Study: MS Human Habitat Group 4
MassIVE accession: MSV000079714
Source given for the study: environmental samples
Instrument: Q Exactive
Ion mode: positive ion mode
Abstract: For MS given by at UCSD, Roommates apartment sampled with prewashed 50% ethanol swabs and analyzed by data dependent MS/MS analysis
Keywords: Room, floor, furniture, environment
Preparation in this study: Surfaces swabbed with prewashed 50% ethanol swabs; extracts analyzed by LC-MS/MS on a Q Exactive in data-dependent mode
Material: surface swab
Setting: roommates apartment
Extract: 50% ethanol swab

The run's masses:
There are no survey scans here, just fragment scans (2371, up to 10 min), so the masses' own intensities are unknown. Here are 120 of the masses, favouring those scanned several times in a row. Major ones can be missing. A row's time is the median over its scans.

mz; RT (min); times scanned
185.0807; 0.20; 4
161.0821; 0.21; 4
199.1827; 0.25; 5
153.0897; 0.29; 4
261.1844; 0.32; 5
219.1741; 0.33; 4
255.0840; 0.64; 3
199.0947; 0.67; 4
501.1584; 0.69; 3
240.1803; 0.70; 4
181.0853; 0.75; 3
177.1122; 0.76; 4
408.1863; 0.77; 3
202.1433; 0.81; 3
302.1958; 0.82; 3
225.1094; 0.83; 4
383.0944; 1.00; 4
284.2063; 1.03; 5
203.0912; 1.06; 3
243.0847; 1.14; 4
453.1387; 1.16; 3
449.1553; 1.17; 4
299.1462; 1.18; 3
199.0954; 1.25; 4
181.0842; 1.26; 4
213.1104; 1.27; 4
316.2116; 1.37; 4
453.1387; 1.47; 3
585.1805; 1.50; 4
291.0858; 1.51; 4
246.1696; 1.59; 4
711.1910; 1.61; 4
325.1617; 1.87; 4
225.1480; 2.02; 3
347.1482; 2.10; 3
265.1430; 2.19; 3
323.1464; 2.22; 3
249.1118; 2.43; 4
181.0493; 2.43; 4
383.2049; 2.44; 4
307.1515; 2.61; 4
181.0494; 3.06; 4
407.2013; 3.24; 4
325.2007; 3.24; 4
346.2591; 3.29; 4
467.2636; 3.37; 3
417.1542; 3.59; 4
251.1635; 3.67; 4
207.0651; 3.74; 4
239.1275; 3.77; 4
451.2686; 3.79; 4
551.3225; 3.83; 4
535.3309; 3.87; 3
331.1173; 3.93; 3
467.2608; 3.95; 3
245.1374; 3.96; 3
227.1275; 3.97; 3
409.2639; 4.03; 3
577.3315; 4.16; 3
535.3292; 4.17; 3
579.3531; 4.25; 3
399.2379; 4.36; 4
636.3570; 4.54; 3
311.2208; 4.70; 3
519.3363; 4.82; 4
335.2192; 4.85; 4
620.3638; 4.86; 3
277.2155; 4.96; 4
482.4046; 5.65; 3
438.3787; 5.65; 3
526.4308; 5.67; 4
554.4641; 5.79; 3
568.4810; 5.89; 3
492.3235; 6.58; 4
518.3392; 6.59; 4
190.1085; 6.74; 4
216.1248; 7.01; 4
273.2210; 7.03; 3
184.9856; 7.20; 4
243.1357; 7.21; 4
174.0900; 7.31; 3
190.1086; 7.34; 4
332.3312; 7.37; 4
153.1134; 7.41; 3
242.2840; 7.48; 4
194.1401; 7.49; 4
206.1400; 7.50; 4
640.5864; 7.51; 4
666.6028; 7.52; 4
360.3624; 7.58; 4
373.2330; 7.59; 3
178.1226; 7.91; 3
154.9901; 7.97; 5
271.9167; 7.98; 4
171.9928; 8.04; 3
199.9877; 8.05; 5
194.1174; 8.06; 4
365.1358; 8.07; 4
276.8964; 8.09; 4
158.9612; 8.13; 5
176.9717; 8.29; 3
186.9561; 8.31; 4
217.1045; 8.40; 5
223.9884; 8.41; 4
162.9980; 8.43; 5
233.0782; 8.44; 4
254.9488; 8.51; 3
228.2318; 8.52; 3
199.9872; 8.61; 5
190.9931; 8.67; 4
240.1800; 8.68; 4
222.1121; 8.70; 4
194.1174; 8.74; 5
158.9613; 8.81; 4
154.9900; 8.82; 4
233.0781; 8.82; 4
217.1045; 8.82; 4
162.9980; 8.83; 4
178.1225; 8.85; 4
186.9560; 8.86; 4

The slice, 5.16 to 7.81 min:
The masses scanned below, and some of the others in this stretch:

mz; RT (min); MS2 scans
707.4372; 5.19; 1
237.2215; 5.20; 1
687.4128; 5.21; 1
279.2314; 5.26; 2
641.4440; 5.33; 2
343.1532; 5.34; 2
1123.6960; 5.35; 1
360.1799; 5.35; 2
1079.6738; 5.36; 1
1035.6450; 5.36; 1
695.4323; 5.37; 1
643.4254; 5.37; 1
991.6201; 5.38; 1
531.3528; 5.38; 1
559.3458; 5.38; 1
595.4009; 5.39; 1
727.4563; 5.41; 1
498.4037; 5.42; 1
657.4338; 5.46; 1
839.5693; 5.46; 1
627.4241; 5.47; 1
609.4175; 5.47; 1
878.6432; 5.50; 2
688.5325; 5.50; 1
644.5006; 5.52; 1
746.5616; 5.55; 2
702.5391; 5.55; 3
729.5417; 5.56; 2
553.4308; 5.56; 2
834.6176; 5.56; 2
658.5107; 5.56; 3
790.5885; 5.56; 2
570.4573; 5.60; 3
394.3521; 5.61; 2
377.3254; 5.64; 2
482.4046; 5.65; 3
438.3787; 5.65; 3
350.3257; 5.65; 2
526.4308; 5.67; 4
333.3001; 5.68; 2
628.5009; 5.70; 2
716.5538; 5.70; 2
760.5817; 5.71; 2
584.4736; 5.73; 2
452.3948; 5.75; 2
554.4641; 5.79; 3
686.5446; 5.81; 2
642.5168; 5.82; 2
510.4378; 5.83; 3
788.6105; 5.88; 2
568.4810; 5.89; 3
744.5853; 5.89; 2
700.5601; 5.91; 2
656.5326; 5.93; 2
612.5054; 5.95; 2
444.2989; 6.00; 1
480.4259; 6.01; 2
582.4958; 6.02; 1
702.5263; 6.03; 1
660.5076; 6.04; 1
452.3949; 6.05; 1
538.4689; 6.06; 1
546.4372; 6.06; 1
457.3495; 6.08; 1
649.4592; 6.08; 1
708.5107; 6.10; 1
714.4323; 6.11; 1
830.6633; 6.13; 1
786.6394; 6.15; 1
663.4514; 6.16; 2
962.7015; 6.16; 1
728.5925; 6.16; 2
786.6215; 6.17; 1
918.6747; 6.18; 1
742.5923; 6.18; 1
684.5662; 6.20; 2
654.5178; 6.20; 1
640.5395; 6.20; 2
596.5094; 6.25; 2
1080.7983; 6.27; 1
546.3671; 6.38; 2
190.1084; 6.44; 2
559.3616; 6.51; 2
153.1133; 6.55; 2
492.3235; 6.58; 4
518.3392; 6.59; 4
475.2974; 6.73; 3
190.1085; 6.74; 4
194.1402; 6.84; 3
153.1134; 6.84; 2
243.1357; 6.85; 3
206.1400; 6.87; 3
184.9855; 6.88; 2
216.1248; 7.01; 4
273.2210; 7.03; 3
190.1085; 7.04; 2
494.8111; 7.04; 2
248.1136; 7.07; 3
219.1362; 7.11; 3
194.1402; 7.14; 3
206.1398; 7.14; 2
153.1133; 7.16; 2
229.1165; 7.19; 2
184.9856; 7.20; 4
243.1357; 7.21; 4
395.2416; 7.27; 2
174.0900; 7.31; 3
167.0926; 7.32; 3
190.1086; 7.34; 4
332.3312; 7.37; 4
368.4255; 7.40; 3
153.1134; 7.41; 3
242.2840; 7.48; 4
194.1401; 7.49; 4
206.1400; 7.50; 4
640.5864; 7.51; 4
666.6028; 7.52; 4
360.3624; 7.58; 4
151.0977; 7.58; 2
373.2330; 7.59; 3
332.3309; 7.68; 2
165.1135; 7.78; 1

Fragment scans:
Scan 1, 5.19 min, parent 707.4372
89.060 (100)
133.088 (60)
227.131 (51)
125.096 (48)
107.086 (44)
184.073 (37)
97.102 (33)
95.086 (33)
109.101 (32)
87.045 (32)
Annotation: Low-mass fragments fit 109.101 C8H13+, 107.086 C8H11+, 97.102 C7H13+, 95.086 C7H11+, 89.060 C4H9O2+, 87.045 C4H7O2+. Commonly read as 89.060 (polyethylene glycol unit), though other structures fit. No confident formula. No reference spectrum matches.

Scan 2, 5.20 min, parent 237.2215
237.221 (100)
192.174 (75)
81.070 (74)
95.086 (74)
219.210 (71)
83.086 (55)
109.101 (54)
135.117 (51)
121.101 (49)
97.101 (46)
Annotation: The ion is C16H29O+.
Annotated peaks:
237.221: C16H29O+ (precursor)
219.210: C16H27+ loss of H2O
135.117: C10H15+
109.101: C8H13+
97.101: C7H13+
95.086: C7H11+
83.086: C6H11+
81.070: C6H9+

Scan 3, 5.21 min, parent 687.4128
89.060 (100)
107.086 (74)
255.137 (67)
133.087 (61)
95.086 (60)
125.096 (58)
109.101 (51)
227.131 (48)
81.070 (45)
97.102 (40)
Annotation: Low-mass fragments fit 109.101 C8H13+, 107.086 C8H11+, 97.102 C7H13+, 95.086 C7H11+, 89.060 C4H9O2+, 81.070 C6H9+. Commonly read as 89.060 (polyethylene glycol unit), though other structures fit. No confident formula. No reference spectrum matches.

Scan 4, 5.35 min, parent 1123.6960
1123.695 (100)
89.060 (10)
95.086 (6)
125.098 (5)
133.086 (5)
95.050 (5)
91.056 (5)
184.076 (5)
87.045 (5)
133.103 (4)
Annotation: Low-mass fragments fit 133.086 C6H13O3+, 95.086 C7H11+, 95.050 C6H7O+, 89.060 C4H9O2+. Commonly read as 133.086 (polyethylene glycol unit), 89.060 (polyethylene glycol unit), though other structures fit. No confident formula. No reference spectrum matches.

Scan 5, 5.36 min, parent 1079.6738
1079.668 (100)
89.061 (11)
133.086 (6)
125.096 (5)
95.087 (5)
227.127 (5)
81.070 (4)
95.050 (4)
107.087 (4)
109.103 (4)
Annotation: Low-mass fragments fit 133.086 C6H13O3+, 95.050 C6H7O+, 81.070 C6H9+. Commonly read as 133.086 (polyethylene glycol unit), though other structures fit. No confident formula. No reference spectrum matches.

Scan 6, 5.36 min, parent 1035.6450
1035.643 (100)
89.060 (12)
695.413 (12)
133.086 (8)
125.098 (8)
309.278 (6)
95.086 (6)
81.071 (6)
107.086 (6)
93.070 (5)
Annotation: Low-mass fragments fit 133.086 C6H13O3+, 107.086 C8H11+, 95.086 C7H11+, 93.070 C7H9+, 89.060 C4H9O2+. Commonly read as 133.086 (polyethylene glycol unit), 89.060 (polyethylene glycol unit), though other structures fit. No confident formula. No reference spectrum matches.

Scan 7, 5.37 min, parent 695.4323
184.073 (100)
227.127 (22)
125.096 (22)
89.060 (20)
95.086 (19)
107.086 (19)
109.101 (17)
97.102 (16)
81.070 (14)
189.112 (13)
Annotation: Low-mass fragments fit 109.101 C8H13+, 107.086 C8H11+, 97.102 C7H13+, 95.086 C7H11+, 89.060 C4H9O2+, 81.070 C6H9+. Commonly read as 89.060 (polyethylene glycol unit), though other structures fit. Ranked ion formulas (unconfirmed): C36H64NaO11+ 0.26. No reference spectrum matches.

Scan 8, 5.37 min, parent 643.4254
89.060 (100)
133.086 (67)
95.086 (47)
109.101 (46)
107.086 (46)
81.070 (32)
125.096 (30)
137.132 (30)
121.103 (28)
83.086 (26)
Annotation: Low-mass fragments fit 137.132 C10H17+, 133.086 C6H13O3+, 109.101 C8H13+, 107.086 C8H11+, 95.086 C7H11+, 89.060 C4H9O2+, 83.086 C6H11+, 81.070 C6H9+. Commonly read as 133.086 (polyethylene glycol unit), 89.060 (polyethylene glycol unit), though other structures fit. No confident formula. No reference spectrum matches.

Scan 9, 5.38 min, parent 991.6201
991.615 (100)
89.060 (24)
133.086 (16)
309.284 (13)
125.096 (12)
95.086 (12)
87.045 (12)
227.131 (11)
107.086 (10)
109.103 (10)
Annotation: Low-mass fragments fit 133.086 C6H13O3+, 107.086 C8H11+, 95.086 C7H11+, 89.060 C4H9O2+, 87.045 C4H7O2+. Commonly read as 133.086 (polyethylene glycol unit), 89.060 (polyethylene glycol unit), though other structures fit. No confident formula. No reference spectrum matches.

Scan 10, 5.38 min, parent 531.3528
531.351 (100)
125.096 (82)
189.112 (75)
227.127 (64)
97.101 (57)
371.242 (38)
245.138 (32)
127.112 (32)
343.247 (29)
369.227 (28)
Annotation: Best ion formula, uncertain: C28H51O9+.
Annotated peaks:
531.351: C28H51O9+ (precursor)
371.242: C20H35O6+
369.227: C20H33O6+
343.247: C19H35O5+
245.138: C12H21O5+
227.127: C12H19O4+
189.112: C9H17O4+
127.112: C8H15O+
97.101: C7H13+

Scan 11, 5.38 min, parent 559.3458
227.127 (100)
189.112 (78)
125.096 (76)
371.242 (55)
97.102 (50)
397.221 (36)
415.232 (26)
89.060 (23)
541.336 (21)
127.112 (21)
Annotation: Best ion formula, uncertain: C29H51O10+.
Annotated peaks:
541.336: C29H49O9+ loss of H2O
415.232: C21H35O8+
397.221: C21H33O7+
371.242: C20H35O6+
227.127: C12H19O4+
189.112: C9H17O4+
127.112: C8H15O+
97.102: C7H13+
89.060: C4H9O2+

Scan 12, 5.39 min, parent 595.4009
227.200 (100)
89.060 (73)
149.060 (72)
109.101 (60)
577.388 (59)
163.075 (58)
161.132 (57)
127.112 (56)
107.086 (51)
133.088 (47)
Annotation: Low-mass fragments fit 161.132 C12H17+, 127.112 C8H15O+, 109.101 C8H13+, 107.086 C8H11+, 89.060 C4H9O2+. Commonly read as 89.060 (polyethylene glycol unit), though other structures fit. No confident formula. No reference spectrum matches.

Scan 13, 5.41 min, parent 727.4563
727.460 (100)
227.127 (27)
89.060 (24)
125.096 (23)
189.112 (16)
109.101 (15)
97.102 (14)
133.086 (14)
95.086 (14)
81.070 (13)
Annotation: Best ion formula, uncertain: C37H68NaO12+. This ion alone may not settle the call.
Annotated peaks:
727.460: C37H68NaO12+ (precursor)
227.127: C12H19O4+
189.112: C9H17O4+
133.086: C6H13O3+
109.101: C8H13+
97.102: C7H13+
95.086: C7H11+
89.060: C4H9O2+
81.070: C6H9+

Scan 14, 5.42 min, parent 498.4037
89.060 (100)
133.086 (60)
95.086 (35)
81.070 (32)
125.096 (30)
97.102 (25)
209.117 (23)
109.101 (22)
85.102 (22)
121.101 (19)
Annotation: Low-mass fragments fit 133.086 C6H13O3+, 109.101 C8H13+, 97.102 C7H13+, 95.086 C7H11+, 89.060 C4H9O2+, 85.102 C6H13+, 81.070 C6H9+. Commonly read as 133.086 (polyethylene glycol unit), 89.060 (polyethylene glycol unit), though other structures fit. No confident formula. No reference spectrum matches.

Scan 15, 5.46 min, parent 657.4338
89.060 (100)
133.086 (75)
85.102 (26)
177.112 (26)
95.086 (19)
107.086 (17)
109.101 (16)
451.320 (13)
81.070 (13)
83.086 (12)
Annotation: Ranked ion formulas (unconfirmed): C39H61O8+ 0.56; C32H66O11P+ 0.35. Top candidate: [M+H]+ of C39H60O8. Assuming C39H61O8+: fragment formulas: 451.320 C30H43O3+, 109.101 C8H13+, 107.086 C8H11+, 95.086 C7H11+, 85.102 C6H13+, 83.086 C6H11+, 81.070 C6H9+. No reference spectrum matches.

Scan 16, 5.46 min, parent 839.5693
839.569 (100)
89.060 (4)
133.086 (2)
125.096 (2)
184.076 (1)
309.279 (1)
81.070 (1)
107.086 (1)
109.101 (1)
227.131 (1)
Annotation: Low-mass fragments fit 133.086 C6H13O3+, 109.101 C8H13+, 107.086 C8H11+, 89.060 C4H9O2+, 81.070 C6H9+. Commonly read as 133.086 (polyethylene glycol unit), 89.060 (polyethylene glycol unit), though other structures fit. No confident formula. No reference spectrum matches.

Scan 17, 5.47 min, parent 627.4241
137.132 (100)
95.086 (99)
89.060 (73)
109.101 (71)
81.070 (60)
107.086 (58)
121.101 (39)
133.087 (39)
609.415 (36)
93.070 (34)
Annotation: Best ion formula, uncertain: C38H59O7+.
Annotated peaks:
609.415: C38H57O6+ loss of H2O
137.132: C10H17+
109.101: C8H13+
107.086: C8H11+
95.086: C7H11+
93.070: C7H9+
81.070: C6H9+

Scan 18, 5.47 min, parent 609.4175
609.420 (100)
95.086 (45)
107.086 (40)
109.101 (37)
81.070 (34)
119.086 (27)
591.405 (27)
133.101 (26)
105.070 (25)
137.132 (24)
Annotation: Ranked ion formulas (unconfirmed): C31H61O11+ 0.54. Top candidate: [M+H]+ of C31H60O11. Assuming C31H61O11+: assigned product ions: 137.132 C10H17+, 133.101 C10H13+, 119.086 C9H11+, 109.101 C8H13+, 107.086 C8H11+, 105.070 C8H9+, 95.086 C7H11+, 81.070 C6H9+. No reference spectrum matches.

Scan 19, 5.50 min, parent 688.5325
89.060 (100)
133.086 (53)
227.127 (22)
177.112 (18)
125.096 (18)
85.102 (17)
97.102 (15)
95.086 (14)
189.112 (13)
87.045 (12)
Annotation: Low-mass fragments fit 133.086 C6H13O3+, 97.102 C7H13+, 95.086 C7H11+, 89.060 C4H9O2+, 87.045 C4H7O2+, 85.102 C6H13+. Commonly read as 133.086 (polyethylene glycol unit), 89.060 (polyethylene glycol unit), though other structures fit. Ranked ion formulas (unconfirmed): C38H74NO9+ 0.28. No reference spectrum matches.

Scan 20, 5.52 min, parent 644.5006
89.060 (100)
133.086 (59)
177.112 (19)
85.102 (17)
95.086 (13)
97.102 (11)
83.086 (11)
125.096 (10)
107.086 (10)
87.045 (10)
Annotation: Low-mass fragments fit 133.086 C6H13O3+, 107.086 C8H11+, 97.102 C7H13+, 95.086 C7H11+, 89.060 C4H9O2+, 87.045 C4H7O2+, 85.102 C6H13+, 83.086 C6H11+. Commonly read as 133.086 (polyethylene glycol unit), 89.060 (polyethylene glycol unit), though other structures fit. No confident formula. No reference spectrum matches.

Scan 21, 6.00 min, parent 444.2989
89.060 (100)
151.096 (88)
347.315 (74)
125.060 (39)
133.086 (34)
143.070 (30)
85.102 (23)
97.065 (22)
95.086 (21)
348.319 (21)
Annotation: Tentatively 2-[2-(2-tetradecoxyethoxy)ethoxy]ethyl hydrogen sulfate, CCCCCCCCCCCCCCOCCOCCOCCOS(=O)(=O)O or a related isomer (C20H42O7S, [M+NH4]+).
Annotated peaks:
347.315: C20H43O4+ loss of H3NO3S
151.096: C6H15O4+
143.070: C7H11O3+
133.086: C6H13O3+
125.060: C7H9O2+
97.065: C6H9O+
95.086: C7H11+
89.060: C4H9O2+
85.102: C6H13+

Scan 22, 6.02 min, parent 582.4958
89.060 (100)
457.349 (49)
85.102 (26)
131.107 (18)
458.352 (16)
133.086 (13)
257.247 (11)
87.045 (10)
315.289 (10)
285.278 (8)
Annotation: Likely formula C31H64O8 ([M+NH4]+, ion C31H68NO8+).
Possible structures for C31H64O8 [M+NH4]+ (probability):
0.09 CCCCCCCCCCCCCCOCCOCCOCCOCCOCCOCCOCCOC(C)C (in silico)
0.08 CCCCCCCCCCCCCCOCC(C)OCC(C)OCC(C)OCCOCCOCCOCCO
0.83 none of these
Annotated peaks:
315.289: C19H39O3+
285.278: C18H37O2+
257.247: C16H33O2+
131.107: C7H15O2+
87.045: C4H7O2+
85.102: C6H13+

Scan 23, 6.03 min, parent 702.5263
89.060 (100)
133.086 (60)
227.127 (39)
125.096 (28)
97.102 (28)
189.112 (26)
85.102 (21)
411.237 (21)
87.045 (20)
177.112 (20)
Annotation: Low-mass fragments fit 133.086 C6H13O3+, 97.102 C7H13+, 89.060 C4H9O2+, 87.045 C4H7O2+, 85.102 C6H13+. Commonly read as 133.086 (polyethylene glycol unit), 89.060 (polyethylene glycol unit), though other structures fit. No confident formula. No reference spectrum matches.

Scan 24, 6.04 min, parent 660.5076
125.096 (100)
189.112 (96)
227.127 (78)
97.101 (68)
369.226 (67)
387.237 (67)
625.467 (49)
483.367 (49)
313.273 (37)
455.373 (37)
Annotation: Low-mass fragments fit 97.101 C7H13+. No confident formula. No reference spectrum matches.

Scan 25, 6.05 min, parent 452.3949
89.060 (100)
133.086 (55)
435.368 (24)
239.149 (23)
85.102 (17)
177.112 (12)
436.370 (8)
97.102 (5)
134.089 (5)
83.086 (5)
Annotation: Tentatively CCCCCCCCCCCCCCOCCOCCOCCOCCOCCO or a related isomer (C24H50O6, [M+NH4]+).
Annotated peaks:
435.368: C24H51O6+ loss of NH3
239.149: C10H23O6+
97.102: C7H13+
85.102: C6H13+
83.086: C6H11+

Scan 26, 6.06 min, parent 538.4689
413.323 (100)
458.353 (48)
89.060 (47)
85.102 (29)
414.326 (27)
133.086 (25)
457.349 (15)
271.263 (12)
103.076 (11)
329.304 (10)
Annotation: Likely formula C29H60O7 ([M+NH4]+, ion C29H64NO7+). Some main peaks are unassigned, so the spectrum may be mixed.

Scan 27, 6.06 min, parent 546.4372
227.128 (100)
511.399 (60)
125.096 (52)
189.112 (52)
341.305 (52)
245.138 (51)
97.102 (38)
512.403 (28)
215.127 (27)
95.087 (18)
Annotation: Likely formula C30H56O7 ([M+NH4]+, ion C30H60NO7+).
Annotated peaks:
511.399: C30H55O6+ loss of H2O + NH3
341.305: C21H41O3+
245.138: C12H21O5+
227.128: C12H19O4+
215.127: C11H19O4+
189.112: C9H17O4+
97.102: C7H13+

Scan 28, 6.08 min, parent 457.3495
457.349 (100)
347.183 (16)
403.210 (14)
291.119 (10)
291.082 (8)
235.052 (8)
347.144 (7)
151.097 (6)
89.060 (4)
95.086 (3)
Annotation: Comes out with scan 25, and together they fit one molecule, C24H50O6, as [M+NH4]+ there and [M+Na]+ here. That would make the ion C24H50NaO6+.

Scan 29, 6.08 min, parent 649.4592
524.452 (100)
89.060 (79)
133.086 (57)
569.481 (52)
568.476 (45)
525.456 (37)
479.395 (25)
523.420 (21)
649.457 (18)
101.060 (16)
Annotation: Low-mass fragments fit 133.086 C6H13O3+, 101.060 C5H9O2+, 89.060 C4H9O2+. Commonly read as 133.086 (polyethylene glycol unit), 89.060 (polyethylene glycol unit), though other structures fit. No confident formula. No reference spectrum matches.

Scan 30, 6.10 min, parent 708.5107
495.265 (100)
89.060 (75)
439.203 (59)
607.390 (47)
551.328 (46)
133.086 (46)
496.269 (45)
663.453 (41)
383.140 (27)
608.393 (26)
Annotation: Losses from the precursor: C2H7N to 663.453. Low-mass fragments fit 133.086 C6H13O3+, 89.060 C4H9O2+. Commonly read as 133.086 (polyethylene glycol unit), 89.060 (polyethylene glycol unit), though other structures fit. No confident formula. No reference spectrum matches.

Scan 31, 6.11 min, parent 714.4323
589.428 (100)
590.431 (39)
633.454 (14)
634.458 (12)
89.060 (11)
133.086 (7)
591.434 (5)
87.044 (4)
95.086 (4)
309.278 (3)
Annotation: Low-mass fragments fit 133.086 C6H13O3+, 89.060 C4H9O2+. Ranked ion formulas (unconfirmed): C37H65NO10P+ 0.23. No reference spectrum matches.

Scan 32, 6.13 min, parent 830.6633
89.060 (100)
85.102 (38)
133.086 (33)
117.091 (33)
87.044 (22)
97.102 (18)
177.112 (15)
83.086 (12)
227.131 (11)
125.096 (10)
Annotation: Low-mass fragments fit 133.086 C6H13O3+, 117.091 C6H13O2+, 97.102 C7H13+, 89.060 C4H9O2+, 87.044 C4H7O2+, 85.102 C6H13+, 83.086 C6H11+. Commonly read as 133.086 (polyethylene glycol unit), 89.060 (polyethylene glycol unit), though other structures fit. No confident formula. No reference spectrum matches.

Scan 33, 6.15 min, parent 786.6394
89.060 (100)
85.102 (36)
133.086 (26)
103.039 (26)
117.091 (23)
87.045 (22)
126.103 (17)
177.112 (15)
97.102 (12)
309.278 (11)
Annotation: Low-mass fragments fit 133.086 C6H13O3+, 126.103 C6H12N3+, 117.091 C6H13O2+, 103.039 C4H7O3+, 97.102 C7H13+, 89.060 C4H9O2+, 87.045 C4H7O2+, 85.102 C6H13+. Commonly read as 133.086 (polyethylene glycol unit), 89.060 (polyethylene glycol unit), though other structures fit. No confident formula. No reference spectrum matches.

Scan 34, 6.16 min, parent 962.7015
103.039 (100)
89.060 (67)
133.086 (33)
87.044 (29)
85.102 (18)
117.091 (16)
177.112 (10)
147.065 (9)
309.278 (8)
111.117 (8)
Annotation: Likely formula C48H96O17 ([M+NH4]+, ion C48H100NO17+).
Possible structures for C48H96O17 [M+NH4]+ (probability):
0.12 CCCCCCCCCCCCCCCCCCOCCOCCOCCOCCOCCOCCOCCOCCOCCOCCOCCOCCOCCOCCOCC(=O)O (in silico)
0.88 none of these
Annotated peaks:
177.112: C8H17O4+
147.065: C6H11O4+
133.086: C6H13O3+
117.091: C6H13O2+
111.117: C8H15+
103.039: C4H7O3+
89.060: C4H9O2+
87.044: C4H7O2+
85.102: C6H13+

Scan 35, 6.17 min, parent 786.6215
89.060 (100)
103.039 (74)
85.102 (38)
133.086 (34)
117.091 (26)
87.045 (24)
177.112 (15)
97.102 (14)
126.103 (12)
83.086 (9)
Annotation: Low-mass fragments fit 133.086 C6H13O3+, 126.103 C6H12N3+, 117.091 C6H13O2+, 103.039 C4H7O3+, 97.102 C7H13+, 89.060 C4H9O2+, 87.045 C4H7O2+, 85.102 C6H13+, 83.086 C6H11+. Commonly read as 133.086 (polyethylene glycol unit), 89.060 (polyethylene glycol unit), though other structures fit. No confident formula. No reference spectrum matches.

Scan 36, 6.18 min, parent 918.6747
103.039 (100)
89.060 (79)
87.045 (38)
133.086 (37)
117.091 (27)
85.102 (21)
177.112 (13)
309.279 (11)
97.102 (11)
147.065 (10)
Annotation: Likely formula C46H92O16 ([M+NH4]+, ion C46H96NO16+).
Possible structures for C46H92O16 [M+NH4]+ (probability):
0.13 CCCCCCCCCCCCCCCCCCOCCOCCOCCOCCOCCOCCOCCOCCOCCOCCOCCOCCOCCOCC(=O)O (in silico)
0.87 none of these
Annotated peaks:
309.279: C20H37O2+
177.112: C8H17O4+
147.065: C6H11O4+
133.086: C6H13O3+
117.091: C6H13O2+
103.039: C4H7O3+
97.102: C7H13+
89.060: C4H9O2+
87.045: C4H7O2+
85.102: C6H13+

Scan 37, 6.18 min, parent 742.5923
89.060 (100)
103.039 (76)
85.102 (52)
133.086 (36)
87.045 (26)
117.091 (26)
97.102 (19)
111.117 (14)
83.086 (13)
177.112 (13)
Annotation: Low-mass fragments fit 133.086 C6H13O3+, 117.091 C6H13O2+, 111.117 C8H15+, 103.039 C4H7O3+, 97.102 C7H13+, 89.060 C4H9O2+, 87.045 C4H7O2+, 85.102 C6H13+, 83.086 C6H11+. Commonly read as 133.086 (polyethylene glycol unit), 89.060 (polyethylene glycol unit), though other structures fit. No confident formula. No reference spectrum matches.

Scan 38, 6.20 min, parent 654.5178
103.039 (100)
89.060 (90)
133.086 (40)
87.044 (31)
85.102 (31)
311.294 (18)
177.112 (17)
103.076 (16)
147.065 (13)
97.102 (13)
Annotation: Low-mass fragments fit 133.086 C6H13O3+, 103.076 C5H11O2+, 103.039 C4H7O3+, 97.102 C7H13+, 89.060 C4H9O2+, 87.044 C4H7O2+, 85.102 C6H13+. Commonly read as 133.086 (polyethylene glycol unit), 89.060 (polyethylene glycol unit), though other structures fit. No confident formula. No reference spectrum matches.

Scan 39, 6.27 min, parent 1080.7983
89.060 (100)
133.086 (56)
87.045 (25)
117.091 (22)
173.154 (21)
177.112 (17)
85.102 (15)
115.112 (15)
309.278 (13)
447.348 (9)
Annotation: Likely formula C54H110O19 ([M+NH4]+, ion C54H114NO19+).
Possible structures for C54H110O19 [M+NH4]+ (probability):
0.48 CCCCCCCCCCCCCCCCCCOCCOCCOCCOCCOCCOCCOCCOCCOCCOCCOCCOCCOCCOCCOCCOCCOCCOCCO
0.52 none of these
Annotated peaks:
447.348: C28H47O4+
309.278: C20H37O2+
177.112: C8H17O4+
173.154: C10H21O2+
133.086: C6H13O3+
117.091: C6H13O2+
115.112: C7H15O+
89.060: C4H9O2+
87.045: C4H7O2+
85.102: C6H13+

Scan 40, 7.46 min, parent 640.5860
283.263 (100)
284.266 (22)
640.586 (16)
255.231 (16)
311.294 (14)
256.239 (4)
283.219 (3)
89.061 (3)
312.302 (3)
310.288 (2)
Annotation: Best ion formula, uncertain: C39H78NO5+.
Annotated peaks:
640.586: C39H78NO5+ (precursor)
311.294: C20H39O2+
283.263: C18H35O2+
255.231: C16H31O2+

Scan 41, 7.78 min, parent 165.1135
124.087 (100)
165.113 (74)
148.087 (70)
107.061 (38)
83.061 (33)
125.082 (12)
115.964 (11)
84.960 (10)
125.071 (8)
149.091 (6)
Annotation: The ion is C8H13N4+.
Annotated peaks:
165.113: C8H13N4+ (precursor)
148.087: C8H10N3+ loss of NH3
125.082: C5H9N4+ loss of C3H4
124.087: C6H10N3+ loss of C2H3N
107.061: C6H7N2+ loss of C2H6N2
83.061: C4H7N2+ loss of C4H6N2

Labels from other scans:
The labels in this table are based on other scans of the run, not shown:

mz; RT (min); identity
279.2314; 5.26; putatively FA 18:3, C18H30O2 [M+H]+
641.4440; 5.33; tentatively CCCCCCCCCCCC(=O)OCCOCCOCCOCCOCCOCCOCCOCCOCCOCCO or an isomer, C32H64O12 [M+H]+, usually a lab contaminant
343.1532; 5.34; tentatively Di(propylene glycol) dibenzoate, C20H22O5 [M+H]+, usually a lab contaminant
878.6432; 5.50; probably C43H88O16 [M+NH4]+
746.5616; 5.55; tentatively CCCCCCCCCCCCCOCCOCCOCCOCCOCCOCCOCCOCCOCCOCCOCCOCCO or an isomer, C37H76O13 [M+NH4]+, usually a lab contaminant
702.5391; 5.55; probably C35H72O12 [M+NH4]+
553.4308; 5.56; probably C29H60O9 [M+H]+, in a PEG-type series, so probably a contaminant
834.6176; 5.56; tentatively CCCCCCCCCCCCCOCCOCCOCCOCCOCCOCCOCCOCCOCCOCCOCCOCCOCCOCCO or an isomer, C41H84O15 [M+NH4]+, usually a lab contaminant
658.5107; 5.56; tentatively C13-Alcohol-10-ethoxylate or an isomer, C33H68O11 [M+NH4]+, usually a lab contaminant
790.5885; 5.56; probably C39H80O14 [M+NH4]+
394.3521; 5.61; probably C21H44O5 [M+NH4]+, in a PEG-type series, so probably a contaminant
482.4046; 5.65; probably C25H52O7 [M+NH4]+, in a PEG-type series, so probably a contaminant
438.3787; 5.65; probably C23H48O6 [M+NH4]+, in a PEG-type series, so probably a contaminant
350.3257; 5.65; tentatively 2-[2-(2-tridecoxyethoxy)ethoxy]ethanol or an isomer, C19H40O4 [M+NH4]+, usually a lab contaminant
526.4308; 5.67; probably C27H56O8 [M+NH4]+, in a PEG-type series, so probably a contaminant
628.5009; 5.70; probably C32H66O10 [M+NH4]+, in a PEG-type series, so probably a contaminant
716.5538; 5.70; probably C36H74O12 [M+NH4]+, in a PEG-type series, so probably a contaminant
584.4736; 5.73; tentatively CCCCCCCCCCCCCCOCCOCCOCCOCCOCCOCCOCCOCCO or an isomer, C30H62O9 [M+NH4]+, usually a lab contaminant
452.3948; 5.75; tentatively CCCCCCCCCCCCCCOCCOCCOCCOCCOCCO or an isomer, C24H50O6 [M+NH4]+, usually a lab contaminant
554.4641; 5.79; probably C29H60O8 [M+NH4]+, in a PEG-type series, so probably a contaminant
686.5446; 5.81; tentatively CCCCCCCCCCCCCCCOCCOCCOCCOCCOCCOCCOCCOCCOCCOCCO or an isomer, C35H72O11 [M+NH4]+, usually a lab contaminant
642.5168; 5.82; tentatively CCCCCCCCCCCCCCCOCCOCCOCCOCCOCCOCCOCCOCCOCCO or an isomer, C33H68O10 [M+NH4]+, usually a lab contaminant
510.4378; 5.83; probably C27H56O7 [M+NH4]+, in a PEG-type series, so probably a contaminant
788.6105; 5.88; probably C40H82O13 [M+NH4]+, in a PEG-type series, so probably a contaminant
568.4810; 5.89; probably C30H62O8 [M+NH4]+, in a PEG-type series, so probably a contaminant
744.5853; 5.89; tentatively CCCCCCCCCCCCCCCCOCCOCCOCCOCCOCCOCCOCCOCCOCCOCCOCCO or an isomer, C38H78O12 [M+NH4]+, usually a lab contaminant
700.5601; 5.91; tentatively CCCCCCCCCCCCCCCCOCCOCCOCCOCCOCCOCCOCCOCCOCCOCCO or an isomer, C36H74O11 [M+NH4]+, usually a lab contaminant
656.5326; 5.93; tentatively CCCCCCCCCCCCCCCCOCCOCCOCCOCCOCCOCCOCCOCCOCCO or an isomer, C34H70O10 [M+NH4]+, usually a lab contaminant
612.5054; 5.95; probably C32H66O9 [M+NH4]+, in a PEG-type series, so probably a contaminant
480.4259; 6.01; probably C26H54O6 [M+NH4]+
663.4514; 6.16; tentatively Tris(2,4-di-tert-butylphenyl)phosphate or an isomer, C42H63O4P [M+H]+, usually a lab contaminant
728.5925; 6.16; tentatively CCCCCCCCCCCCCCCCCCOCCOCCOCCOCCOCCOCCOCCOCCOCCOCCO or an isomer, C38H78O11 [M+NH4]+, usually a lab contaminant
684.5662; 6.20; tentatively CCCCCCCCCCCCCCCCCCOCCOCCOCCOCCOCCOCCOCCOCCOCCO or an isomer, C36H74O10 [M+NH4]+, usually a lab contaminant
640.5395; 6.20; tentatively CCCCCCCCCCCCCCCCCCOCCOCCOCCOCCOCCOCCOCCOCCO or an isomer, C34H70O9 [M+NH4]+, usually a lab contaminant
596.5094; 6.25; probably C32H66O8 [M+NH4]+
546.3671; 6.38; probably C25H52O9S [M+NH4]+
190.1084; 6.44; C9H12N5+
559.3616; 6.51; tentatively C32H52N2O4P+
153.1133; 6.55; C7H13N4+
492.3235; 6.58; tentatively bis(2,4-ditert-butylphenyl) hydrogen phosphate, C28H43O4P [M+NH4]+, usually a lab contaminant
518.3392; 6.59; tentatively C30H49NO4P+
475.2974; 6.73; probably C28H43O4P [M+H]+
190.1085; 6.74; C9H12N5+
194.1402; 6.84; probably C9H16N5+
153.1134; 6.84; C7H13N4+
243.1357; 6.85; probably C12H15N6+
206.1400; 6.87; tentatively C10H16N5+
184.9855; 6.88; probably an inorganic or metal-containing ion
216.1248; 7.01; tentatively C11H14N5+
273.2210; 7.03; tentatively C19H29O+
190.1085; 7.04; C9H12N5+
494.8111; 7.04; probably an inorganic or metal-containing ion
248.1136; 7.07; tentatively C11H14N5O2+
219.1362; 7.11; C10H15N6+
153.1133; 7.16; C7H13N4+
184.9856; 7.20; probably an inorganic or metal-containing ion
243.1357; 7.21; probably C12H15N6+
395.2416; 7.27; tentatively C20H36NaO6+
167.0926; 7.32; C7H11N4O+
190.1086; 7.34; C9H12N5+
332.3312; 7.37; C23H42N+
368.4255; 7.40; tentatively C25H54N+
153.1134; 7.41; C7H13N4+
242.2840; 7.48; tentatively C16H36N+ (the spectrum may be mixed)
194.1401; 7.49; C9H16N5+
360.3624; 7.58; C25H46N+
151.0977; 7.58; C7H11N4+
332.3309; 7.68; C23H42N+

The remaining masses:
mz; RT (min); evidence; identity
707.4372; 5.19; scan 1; unassigned
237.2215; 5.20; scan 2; C16H29O+
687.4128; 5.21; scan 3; unassigned
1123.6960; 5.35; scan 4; unassigned
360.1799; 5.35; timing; probably [M+NH4]+ of the molecule that gives 343.1532 (tentatively Di(propylene glycol) dibenzoate), usually a lab contaminant
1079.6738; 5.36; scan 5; unassigned
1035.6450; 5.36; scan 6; unassigned
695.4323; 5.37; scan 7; unassigned
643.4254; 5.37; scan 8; unassigned
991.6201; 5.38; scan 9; unassigned
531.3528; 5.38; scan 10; tentatively C28H51O9+
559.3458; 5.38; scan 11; tentatively C29H51O10+
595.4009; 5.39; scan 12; unassigned
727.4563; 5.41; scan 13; tentatively C37H68NaO12+
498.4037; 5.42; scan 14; unassigned
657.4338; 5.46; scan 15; unassigned
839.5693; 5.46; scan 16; unassigned
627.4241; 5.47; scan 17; tentatively C38H59O7+
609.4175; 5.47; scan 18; unassigned
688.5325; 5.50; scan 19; unassigned
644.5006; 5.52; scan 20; unassigned
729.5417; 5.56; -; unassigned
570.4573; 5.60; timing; probably [M+NH4]+ of the molecule that gives 553.4308 (C29H60O9), in a PEG-type series, so probably a contaminant
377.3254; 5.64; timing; probably [M+H]+ of the molecule that gives 394.3521 (C21H44O5), in a PEG-type series, so probably a contaminant
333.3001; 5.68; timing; probably [M+H]+ of the molecule that gives 350.3257 (tentatively 2-[2-(2-tridecoxyethoxy)ethoxy]ethanol or an isomer), usually a lab contaminant
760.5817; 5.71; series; likely an ethoxylated polymer, one of a series with steps of C2H4O
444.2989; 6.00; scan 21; tentatively 2-[2-(2-tetradecoxyethoxy)ethoxy]ethyl hydrogen sulfate or an isomer, C20H42O7S [M+NH4]+, usually a lab contaminant
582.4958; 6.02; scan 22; probably C31H64O8 [M+NH4]+
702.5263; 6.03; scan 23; unassigned
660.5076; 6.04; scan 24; unassigned
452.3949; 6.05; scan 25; tentatively CCCCCCCCCCCCCCOCCOCCOCCOCCOCCO or an isomer, C24H50O6 [M+NH4]+, usually a lab contaminant
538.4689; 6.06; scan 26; probably C29H60O7 [M+NH4]+ (the spectrum may be mixed)
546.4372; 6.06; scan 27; probably C30H56O7 [M+NH4]+
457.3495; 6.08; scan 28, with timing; probably [M+Na]+ of the molecule that gives 452.3949 (tentatively CCCCCCCCCCCCCCOCCOCCOCCOCCOCCO or an isomer), usually a lab contaminant
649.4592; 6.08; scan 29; unassigned
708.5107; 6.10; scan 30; unassigned
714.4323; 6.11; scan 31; unassigned
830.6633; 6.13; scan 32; unassigned
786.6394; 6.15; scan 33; unassigned
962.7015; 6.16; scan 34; probably C48H96O17 [M+NH4]+
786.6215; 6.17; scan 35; unassigned
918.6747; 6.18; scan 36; probably C46H92O16 [M+NH4]+
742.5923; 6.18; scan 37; unassigned
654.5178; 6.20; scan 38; unassigned
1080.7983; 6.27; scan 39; probably C54H110O19 [M+NH4]+, in a PEG-type series, so probably a contaminant
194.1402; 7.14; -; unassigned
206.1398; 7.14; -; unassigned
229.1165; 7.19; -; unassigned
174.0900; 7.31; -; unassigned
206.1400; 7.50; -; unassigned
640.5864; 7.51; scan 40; tentatively C39H78NO5+
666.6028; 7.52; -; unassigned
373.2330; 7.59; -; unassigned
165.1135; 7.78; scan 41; C8H13N4+

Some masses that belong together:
- At 5.34 min, 2 masses probably come from one molecule, tentatively Di(propylene glycol) dibenzoate (C20H22O5), usually a lab contaminant: 343.1532 [M+H]+ and 360.1799 [M+NH4]+.
- At 5.56 min, 2 masses probably come from one molecule, C29H60O9, in a PEG-type series, so probably a contaminant: 553.4308 [M+H]+ and 570.4573 [M+NH4]+.
- At 5.61 min, 2 masses probably come from one molecule, C21H44O5, in a PEG-type series, so probably a contaminant: 394.3521 [M+NH4]+ and 377.3254 [M+H]+.
- At 5.65 min, 2 masses probably come from one molecule, tentatively 2-[2-(2-tridecoxyethoxy)ethoxy]ethanol or an isomer (C19H40O4), usually a lab contaminant: 350.3257 [M+NH4]+ and 333.3001 [M+H]+.
- At 6.05 min, 2 masses probably come from one molecule, tentatively CCCCCCCCCCCCCCOCCOCCOCCOCCOCCO or an isomer (C24H50O6), usually a lab contaminant: 452.3949 [M+NH4]+ and 457.3495 [M+Na]+.